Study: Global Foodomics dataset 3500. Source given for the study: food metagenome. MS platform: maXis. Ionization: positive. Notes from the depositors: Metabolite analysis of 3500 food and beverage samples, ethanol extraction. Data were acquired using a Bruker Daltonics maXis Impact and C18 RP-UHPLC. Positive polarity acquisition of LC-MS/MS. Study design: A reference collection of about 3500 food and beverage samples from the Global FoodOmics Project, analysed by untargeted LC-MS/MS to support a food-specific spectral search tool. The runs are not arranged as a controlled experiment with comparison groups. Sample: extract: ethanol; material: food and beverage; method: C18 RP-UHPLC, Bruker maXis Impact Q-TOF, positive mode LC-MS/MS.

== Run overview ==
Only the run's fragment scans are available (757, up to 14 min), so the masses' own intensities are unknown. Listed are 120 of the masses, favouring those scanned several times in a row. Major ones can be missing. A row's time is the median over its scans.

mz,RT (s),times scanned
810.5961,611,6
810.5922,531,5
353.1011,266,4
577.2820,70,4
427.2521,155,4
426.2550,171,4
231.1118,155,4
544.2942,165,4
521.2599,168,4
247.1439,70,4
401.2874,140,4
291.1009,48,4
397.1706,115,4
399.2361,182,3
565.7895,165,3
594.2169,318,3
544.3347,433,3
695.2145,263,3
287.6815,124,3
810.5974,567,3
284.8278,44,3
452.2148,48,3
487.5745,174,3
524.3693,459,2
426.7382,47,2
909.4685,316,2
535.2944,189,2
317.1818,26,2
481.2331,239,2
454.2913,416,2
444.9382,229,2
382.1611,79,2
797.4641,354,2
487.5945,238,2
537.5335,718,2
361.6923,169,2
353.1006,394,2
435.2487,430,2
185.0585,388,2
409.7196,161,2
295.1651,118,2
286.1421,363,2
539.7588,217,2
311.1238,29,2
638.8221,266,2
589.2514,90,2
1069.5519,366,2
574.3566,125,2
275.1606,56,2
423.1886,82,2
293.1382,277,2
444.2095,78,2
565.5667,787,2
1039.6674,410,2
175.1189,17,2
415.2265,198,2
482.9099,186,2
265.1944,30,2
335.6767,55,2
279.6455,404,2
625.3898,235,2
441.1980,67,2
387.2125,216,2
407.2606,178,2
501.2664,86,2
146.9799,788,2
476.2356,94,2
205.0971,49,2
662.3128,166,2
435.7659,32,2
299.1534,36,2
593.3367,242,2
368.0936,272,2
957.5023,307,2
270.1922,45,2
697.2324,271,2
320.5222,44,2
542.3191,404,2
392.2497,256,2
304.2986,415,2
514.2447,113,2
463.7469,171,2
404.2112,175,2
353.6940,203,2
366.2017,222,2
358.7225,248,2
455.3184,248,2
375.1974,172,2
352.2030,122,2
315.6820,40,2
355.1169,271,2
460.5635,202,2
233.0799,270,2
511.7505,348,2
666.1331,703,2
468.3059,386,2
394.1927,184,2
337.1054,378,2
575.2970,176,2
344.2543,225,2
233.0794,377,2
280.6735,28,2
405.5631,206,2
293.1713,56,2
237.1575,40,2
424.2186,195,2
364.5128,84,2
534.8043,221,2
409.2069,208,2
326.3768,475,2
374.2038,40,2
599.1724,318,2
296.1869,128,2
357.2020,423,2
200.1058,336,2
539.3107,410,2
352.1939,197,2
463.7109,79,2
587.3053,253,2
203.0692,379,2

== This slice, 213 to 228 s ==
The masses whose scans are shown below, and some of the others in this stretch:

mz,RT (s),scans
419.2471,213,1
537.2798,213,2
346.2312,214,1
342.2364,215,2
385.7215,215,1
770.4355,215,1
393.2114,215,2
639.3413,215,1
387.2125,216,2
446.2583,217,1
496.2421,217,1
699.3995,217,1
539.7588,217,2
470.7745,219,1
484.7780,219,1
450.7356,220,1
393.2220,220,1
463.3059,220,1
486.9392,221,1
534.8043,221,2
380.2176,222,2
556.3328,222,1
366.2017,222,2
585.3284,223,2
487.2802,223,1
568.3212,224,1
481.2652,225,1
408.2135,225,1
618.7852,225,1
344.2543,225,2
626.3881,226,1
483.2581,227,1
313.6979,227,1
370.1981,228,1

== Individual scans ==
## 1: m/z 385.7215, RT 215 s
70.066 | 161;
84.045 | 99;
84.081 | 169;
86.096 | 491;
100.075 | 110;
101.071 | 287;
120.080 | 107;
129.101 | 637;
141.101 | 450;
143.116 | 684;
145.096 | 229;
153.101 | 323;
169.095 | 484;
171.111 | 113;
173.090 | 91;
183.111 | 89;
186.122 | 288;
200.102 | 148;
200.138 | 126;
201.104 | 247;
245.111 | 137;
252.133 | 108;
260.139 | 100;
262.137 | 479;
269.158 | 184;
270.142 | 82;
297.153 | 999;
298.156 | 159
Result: Small ions: 101.071 C4H9N2O+, 86.096 C5H12N+, 84.081 C5H10N+, 70.066 C4H8N+. Commonly read as 86.096 (leucine or isoleucine immonium), 84.081 (lysine or pipecolate immonium), 70.066 (proline immonium), though other structures fit. Formula: undetermined. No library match.

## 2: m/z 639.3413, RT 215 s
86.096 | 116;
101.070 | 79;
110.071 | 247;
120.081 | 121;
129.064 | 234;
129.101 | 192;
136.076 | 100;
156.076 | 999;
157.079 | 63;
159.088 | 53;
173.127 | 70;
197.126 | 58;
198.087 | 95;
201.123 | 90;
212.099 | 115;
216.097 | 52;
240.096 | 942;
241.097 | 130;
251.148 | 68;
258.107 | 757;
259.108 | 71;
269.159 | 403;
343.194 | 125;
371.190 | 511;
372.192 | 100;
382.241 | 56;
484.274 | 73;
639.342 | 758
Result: Small ions: 101.070 C4H9N2O+, 86.096 C5H12N+. Formula: undetermined. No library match.

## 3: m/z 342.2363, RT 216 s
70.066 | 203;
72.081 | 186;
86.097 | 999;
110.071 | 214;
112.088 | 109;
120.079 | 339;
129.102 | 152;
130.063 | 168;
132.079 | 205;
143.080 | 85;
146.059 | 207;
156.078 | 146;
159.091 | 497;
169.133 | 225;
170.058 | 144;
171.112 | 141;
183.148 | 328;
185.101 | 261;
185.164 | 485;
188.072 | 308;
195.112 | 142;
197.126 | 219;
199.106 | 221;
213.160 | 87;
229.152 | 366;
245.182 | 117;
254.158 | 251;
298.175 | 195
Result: Ion C17H32N3O4+, likely [M+H]+ of C17H31N3O4; structure open. A better scan would help confirm this.
Assigned peaks:
  298.175: C14H24N3O4+ (loss of C3H8)
  229.152: C11H21N2O3+
  213.160: C11H21N2O2+
  199.106: C9H15N2O3+
  195.112: C10H15N2O2+
  188.072: C11H10NO2+
  185.164: C10H21N2O+
  183.148: C10H19N2O+
  171.112: C8H15N2O2+
  170.058: C11H8NO+
  169.133: C9H17N2O+
  159.091: C10H11N2+
  146.059: C9H8NO+
  143.080: C6H11N2O2+
  132.079: C9H10N+
  130.063: C9H8N+
  112.088: C5H10N3+
  110.071: C5H8N3+
  86.097: C5H12N+
  72.081: C4H10N+
  70.066: C4H8N+

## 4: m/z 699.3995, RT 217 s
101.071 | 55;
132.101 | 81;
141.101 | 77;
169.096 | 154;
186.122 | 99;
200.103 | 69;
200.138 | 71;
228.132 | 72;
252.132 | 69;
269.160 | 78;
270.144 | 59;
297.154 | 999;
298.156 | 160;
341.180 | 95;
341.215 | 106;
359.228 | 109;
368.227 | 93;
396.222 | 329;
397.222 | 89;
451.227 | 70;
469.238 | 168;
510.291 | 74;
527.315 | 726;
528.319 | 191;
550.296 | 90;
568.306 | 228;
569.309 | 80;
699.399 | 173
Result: Small ions: 101.071 C4H9N2O+. Formula candidates: C42H55N2O7+ 0.08. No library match.

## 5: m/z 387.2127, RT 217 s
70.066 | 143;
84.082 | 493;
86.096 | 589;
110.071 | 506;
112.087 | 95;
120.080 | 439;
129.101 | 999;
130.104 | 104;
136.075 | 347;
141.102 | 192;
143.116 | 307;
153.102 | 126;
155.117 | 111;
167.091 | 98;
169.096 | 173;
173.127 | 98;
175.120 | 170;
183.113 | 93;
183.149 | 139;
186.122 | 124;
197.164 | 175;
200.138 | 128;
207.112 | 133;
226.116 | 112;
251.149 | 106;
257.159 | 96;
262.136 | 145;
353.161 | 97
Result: Small ions: 86.096 C5H12N+, 84.082 C5H10N+, 70.066 C4H8N+. Commonly read as 86.096 (leucine or isoleucine immonium), 84.082 (lysine or pipecolate immonium), though other structures fit. Formula: undetermined. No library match.

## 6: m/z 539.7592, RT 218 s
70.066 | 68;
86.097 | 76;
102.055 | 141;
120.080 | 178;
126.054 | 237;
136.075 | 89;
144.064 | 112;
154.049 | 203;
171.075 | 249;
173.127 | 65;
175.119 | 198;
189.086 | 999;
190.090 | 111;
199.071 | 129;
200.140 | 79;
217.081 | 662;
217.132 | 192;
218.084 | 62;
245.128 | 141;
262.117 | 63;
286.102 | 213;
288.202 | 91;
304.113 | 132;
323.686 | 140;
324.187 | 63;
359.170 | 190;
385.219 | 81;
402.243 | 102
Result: Small ions: 102.055 C4H8NO2+, 86.097 C5H12N+, 70.066 C4H8N+. Formula: undetermined. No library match.

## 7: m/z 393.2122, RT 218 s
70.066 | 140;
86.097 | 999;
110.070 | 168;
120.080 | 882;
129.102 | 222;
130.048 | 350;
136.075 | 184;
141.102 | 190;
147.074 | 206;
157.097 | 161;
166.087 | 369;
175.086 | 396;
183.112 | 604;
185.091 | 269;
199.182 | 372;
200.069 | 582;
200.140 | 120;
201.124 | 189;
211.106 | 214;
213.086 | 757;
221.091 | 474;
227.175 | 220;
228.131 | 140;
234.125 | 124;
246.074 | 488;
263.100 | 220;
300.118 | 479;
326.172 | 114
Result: [M+H]+ of C19H28N4O5; a weak lead is Leu-Asn-Phe, CC(C)CC(N)C(=O)NC(CC(N)=O)C(=O)NC(Cc1ccccc1)C(=O)O or something close to it.
Structure candidates for C19H28N4O5 [M+H]+, most likely first:
  Leu-Asn-Phe, CC(C)CC(N)C(=O)NC(CC(N)=O)C(=O)NC(Cc1ccccc1)C(=O)O: 16%
  Asn-Leu-Phe, CC(C)CC(NC(=O)C(N)CC(N)=O)C(=O)NC(Cc1ccccc1)C(=O)O: 7%
  Leu-Phe-Asn, CC(C)CC(N)C(=O)NC(Cc1ccccc1)C(=O)NC(CC(N)=O)C(=O)O: 5%
  Ile-Asn-Phe, CCC(C)C(N)C(=O)NC(CC(N)=O)C(=O)NC(Cc1ccccc1)C(=O)O: 5%
  none of these: 67%
Assigned peaks:
  326.172: C15H24N3O5+ (loss of C4H5N)
  263.100: C13H15N2O4+
  246.074: C13H12NO4+
  227.175: C12H23N2O2+
  221.091: C11H13N2O3+
  213.086: C9H13N2O4+
  211.106: C10H15N2O3+
  201.124: C9H17N2O3+
  200.140: C9H18N3O2+
  200.069: C12H10NO2+
  199.182: C11H23N2O+
  185.091: C8H13N2O3+
  183.112: C9H15N2O2+
  175.086: C10H11N2O+
  166.087: C9H12NO2+
  157.097: C7H13N2O2+
  141.102: C7H13N2O+
  136.075: C8H10NO+
  110.070: C5H8N3+
  86.097: C5H12N+
  70.066: C4H8N+

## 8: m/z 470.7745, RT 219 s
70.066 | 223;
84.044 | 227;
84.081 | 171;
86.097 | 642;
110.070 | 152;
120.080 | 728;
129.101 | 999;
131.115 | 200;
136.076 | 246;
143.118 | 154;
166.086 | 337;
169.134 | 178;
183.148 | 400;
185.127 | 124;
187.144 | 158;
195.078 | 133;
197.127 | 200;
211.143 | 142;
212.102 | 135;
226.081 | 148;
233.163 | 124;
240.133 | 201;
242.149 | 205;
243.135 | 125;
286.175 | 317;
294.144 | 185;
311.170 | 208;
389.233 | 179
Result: Small ions: 86.097 C5H12N+, 84.081 C5H10N+, 70.066 C4H8N+. Commonly read as 86.097 (leucine or isoleucine immonium), 84.081 (lysine or pipecolate immonium), 70.066 (proline immonium), though other structures fit. Formula: undetermined. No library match.

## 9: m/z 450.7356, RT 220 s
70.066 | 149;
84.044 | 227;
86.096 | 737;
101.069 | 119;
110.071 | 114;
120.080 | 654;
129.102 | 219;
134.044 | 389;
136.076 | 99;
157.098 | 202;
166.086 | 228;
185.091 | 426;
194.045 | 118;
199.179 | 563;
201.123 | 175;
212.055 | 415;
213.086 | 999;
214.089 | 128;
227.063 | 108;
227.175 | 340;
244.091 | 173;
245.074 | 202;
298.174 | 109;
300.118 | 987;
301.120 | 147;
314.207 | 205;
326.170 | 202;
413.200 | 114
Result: Small ions: 101.069 C4H9N2O+, 86.096 C5H12N+, 70.066 C4H8N+. Commonly read as 86.096 (leucine or isoleucine immonium), though other structures fit. Formula: undetermined. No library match.

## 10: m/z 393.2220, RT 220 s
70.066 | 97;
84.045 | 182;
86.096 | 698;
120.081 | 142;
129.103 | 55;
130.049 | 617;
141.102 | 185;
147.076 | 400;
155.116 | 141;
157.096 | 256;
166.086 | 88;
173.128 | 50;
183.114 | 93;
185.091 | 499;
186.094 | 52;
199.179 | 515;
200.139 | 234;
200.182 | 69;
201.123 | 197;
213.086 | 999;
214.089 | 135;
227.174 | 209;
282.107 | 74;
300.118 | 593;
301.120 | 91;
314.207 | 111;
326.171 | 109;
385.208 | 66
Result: Small ions: 86.096 C5H12N+, 84.045 C4H6NO+, 70.066 C4H8N+. Commonly read as 86.096 (leucine or isoleucine immonium), 84.045 (glutamate or glutamine fragment), though other structures fit. Formula: undetermined. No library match.

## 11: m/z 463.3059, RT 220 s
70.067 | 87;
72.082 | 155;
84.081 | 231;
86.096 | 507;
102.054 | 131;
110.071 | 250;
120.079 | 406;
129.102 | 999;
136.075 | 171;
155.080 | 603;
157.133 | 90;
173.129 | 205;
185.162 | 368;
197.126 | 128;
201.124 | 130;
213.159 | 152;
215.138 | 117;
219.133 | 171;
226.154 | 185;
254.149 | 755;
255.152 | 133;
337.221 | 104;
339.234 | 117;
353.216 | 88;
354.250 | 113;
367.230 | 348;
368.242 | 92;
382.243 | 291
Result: Small ions: 102.054 C4H8NO2+, 86.096 C5H12N+, 84.081 C5H10N+, 72.082 C4H10N+, 70.067 C4H8N+. Commonly read as 86.096 (leucine or isoleucine immonium), 84.081 (lysine or pipecolate immonium), though other structures fit. Formula: undetermined. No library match.

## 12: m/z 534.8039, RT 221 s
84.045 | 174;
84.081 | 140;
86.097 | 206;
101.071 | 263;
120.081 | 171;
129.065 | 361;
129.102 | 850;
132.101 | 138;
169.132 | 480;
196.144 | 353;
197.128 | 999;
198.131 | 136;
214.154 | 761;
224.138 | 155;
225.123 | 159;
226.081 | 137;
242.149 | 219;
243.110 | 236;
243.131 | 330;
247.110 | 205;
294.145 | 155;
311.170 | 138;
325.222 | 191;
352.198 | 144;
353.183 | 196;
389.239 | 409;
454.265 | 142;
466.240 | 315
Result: Small ions: 101.071 C4H9N2O+, 86.097 C5H12N+, 84.081 C5H10N+, 84.045 C4H6NO+. Commonly read as 86.097 (leucine or isoleucine immonium), 84.045 (glutamate or glutamine fragment), though other structures fit. Formula: undetermined. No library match.

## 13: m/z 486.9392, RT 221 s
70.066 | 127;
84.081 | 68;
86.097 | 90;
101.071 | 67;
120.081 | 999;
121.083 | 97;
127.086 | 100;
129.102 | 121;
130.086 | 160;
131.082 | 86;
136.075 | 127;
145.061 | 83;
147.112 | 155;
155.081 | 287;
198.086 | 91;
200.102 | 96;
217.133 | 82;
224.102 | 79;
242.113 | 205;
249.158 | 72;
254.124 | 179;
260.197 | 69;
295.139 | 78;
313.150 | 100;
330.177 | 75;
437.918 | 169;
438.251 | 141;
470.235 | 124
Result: Small ions: 101.071 C4H9N2O+, 86.097 C5H12N+, 84.081 C5H10N+, 70.066 C4H8N+. Formula: undetermined. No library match.

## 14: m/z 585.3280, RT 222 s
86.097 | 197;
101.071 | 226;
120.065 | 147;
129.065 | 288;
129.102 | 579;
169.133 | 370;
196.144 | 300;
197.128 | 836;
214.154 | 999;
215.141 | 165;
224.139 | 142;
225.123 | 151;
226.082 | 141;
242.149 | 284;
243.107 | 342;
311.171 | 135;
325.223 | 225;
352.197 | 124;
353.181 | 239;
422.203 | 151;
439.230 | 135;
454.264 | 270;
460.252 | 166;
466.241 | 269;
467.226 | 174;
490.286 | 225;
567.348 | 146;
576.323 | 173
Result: Small ions: 101.071 C4H9N2O+, 86.097 C5H12N+. Commonly read as 86.097 (leucine or isoleucine immonium), though other structures fit. Formula: undetermined. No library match.

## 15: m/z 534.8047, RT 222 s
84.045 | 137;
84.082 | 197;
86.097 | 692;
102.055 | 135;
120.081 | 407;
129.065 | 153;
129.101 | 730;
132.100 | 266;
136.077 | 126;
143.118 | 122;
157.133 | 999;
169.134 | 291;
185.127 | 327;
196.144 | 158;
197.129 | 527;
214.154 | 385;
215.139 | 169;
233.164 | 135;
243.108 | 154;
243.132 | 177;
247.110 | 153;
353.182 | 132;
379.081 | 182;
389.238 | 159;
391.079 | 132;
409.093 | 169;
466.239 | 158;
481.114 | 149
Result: Small ions: 102.055 C4H8NO2+, 86.097 C5H12N+, 84.082 C5H10N+, 84.045 C4H6NO+. Commonly read as 86.097 (leucine or isoleucine immonium), 84.082 (lysine or pipecolate immonium), though other structures fit. Formula: undetermined. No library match.

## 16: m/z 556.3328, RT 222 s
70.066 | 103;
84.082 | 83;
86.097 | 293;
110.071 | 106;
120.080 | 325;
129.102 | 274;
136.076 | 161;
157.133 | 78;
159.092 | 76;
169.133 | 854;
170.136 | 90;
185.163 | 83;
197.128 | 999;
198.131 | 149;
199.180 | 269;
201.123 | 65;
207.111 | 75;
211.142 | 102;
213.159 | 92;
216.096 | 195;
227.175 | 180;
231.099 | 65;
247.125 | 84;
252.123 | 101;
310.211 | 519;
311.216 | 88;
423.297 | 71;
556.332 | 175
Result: Small ions: 86.097 C5H12N+, 84.082 C5H10N+, 70.066 C4H8N+. Commonly read as 86.097 (leucine or isoleucine immonium), though other structures fit. Formula: undetermined. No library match.

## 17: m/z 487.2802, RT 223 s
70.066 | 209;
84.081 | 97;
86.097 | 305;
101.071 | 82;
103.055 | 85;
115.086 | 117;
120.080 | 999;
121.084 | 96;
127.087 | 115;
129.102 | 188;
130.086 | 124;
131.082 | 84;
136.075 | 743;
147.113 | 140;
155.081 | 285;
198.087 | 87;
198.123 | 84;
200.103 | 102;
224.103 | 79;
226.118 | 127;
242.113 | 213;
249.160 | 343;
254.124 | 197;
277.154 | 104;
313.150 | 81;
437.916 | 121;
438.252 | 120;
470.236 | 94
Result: Small ions: 115.086 C5H11N2O+, 101.071 C4H9N2O+, 86.097 C5H12N+, 84.081 C5H10N+, 70.066 C4H8N+. Commonly read as 86.097 (leucine or isoleucine immonium), 70.066 (proline immonium), though other structures fit. Formula: undetermined. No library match.

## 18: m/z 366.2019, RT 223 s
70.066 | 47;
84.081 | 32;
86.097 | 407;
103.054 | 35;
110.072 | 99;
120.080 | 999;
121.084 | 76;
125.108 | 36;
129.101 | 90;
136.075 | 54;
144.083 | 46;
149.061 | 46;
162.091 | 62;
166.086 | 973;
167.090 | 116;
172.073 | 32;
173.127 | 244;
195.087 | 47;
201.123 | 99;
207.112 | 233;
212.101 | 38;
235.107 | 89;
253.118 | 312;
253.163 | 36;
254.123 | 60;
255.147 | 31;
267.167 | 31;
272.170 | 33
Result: Ion C18H28N3O5+, likely [M+H]+ of C18H27N3O5; structure open. Class: Polypeptides.
Structure candidates for C18H27N3O5 [M+H]+, most likely first:
  Leu-Ser-Phe, CC(C)CC(N)C(=O)NC(CO)C(=O)NC(Cc1ccccc1)C(=O)O: 21%
  Ile-Ser-Phe, CCC(C)C(N)C(=O)NC(CO)C(=O)NC(Cc1ccccc1)C(=O)O: 9%
  none of these: 70%
Assigned peaks:
  253.118: C12H17N2O4+
  235.107: C12H15N2O3+
  207.112: C11H15N2O2+
  201.123: C9H17N2O3+
  173.127: C8H17N2O2+
  166.086: C9H12NO2+
  162.091: C10H12NO+
  149.061: C9H9O2+
  136.075: C8H10NO+
  110.072: C5H8N3+
  86.097: C5H12N+
  70.066: C4H8N+

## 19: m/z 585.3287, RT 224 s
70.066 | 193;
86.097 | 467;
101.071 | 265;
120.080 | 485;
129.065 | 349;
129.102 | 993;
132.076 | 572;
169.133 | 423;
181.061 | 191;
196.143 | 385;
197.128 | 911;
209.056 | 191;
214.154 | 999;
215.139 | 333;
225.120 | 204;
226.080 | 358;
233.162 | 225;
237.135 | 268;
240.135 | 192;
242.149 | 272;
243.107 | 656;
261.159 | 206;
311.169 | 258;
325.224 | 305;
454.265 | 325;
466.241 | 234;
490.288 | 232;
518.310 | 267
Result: Small ions: 101.071 C4H9N2O+, 86.097 C5H12N+, 70.066 C4H8N+. Commonly read as 86.097 (leucine or isoleucine immonium), 70.066 (proline immonium), though other structures fit. Formula: undetermined. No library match.

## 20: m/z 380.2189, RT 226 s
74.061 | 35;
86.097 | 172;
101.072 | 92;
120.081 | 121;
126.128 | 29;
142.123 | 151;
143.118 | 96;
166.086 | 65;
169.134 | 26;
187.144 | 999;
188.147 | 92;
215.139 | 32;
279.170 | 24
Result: Ion C19H30N3O5+, likely [M+H]+ of C19H29N3O5; structure open. Class: Polypeptides.
Structure candidates for C19H29N3O5 [M+H]+, most likely first:
  Thr-Ile-Phe, CCC(C)C(NC(=O)C(N)C(C)O)C(=O)NC(Cc1ccccc1)C(=O)O: 44%
  Thr-Leu-Phe, CC(C)CC(NC(=O)C(N)C(C)O)C(=O)NC(Cc1ccccc1)C(=O)O: 7%
  none of these: 49%
Assigned peaks:
  187.144: C9H19N2O2+
  166.086: C9H12NO2+
  143.118: C7H15N2O+
  142.123: C8H16NO+
  101.072: C4H9N2O+
  86.097: C5H12N+

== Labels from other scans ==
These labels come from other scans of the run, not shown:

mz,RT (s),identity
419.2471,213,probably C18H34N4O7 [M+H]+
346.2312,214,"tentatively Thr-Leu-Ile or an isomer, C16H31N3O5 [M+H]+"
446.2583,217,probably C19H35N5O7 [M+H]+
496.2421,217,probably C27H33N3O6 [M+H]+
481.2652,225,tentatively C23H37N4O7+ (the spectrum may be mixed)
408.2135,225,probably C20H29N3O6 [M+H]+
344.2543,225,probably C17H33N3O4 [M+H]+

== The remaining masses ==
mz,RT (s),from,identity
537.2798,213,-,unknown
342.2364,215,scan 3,probably C17H31N3O4 [M+H]+
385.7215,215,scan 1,unknown
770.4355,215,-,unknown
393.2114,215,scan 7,"tentatively Leu-Asn-Phe or an isomer, C19H28N4O5 [M+H]+"
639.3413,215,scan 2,unknown
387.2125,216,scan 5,unknown
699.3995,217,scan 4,unknown
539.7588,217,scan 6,unknown
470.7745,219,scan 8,unknown
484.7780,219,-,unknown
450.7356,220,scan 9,unknown
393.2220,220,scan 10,unknown
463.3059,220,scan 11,unknown
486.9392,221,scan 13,unknown
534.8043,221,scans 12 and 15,unknown
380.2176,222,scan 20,probably C19H29N3O5 [M+H]+
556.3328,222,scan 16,unknown
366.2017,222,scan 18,probably C18H27N3O5 [M+H]+
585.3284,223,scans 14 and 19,unknown
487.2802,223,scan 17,unknown
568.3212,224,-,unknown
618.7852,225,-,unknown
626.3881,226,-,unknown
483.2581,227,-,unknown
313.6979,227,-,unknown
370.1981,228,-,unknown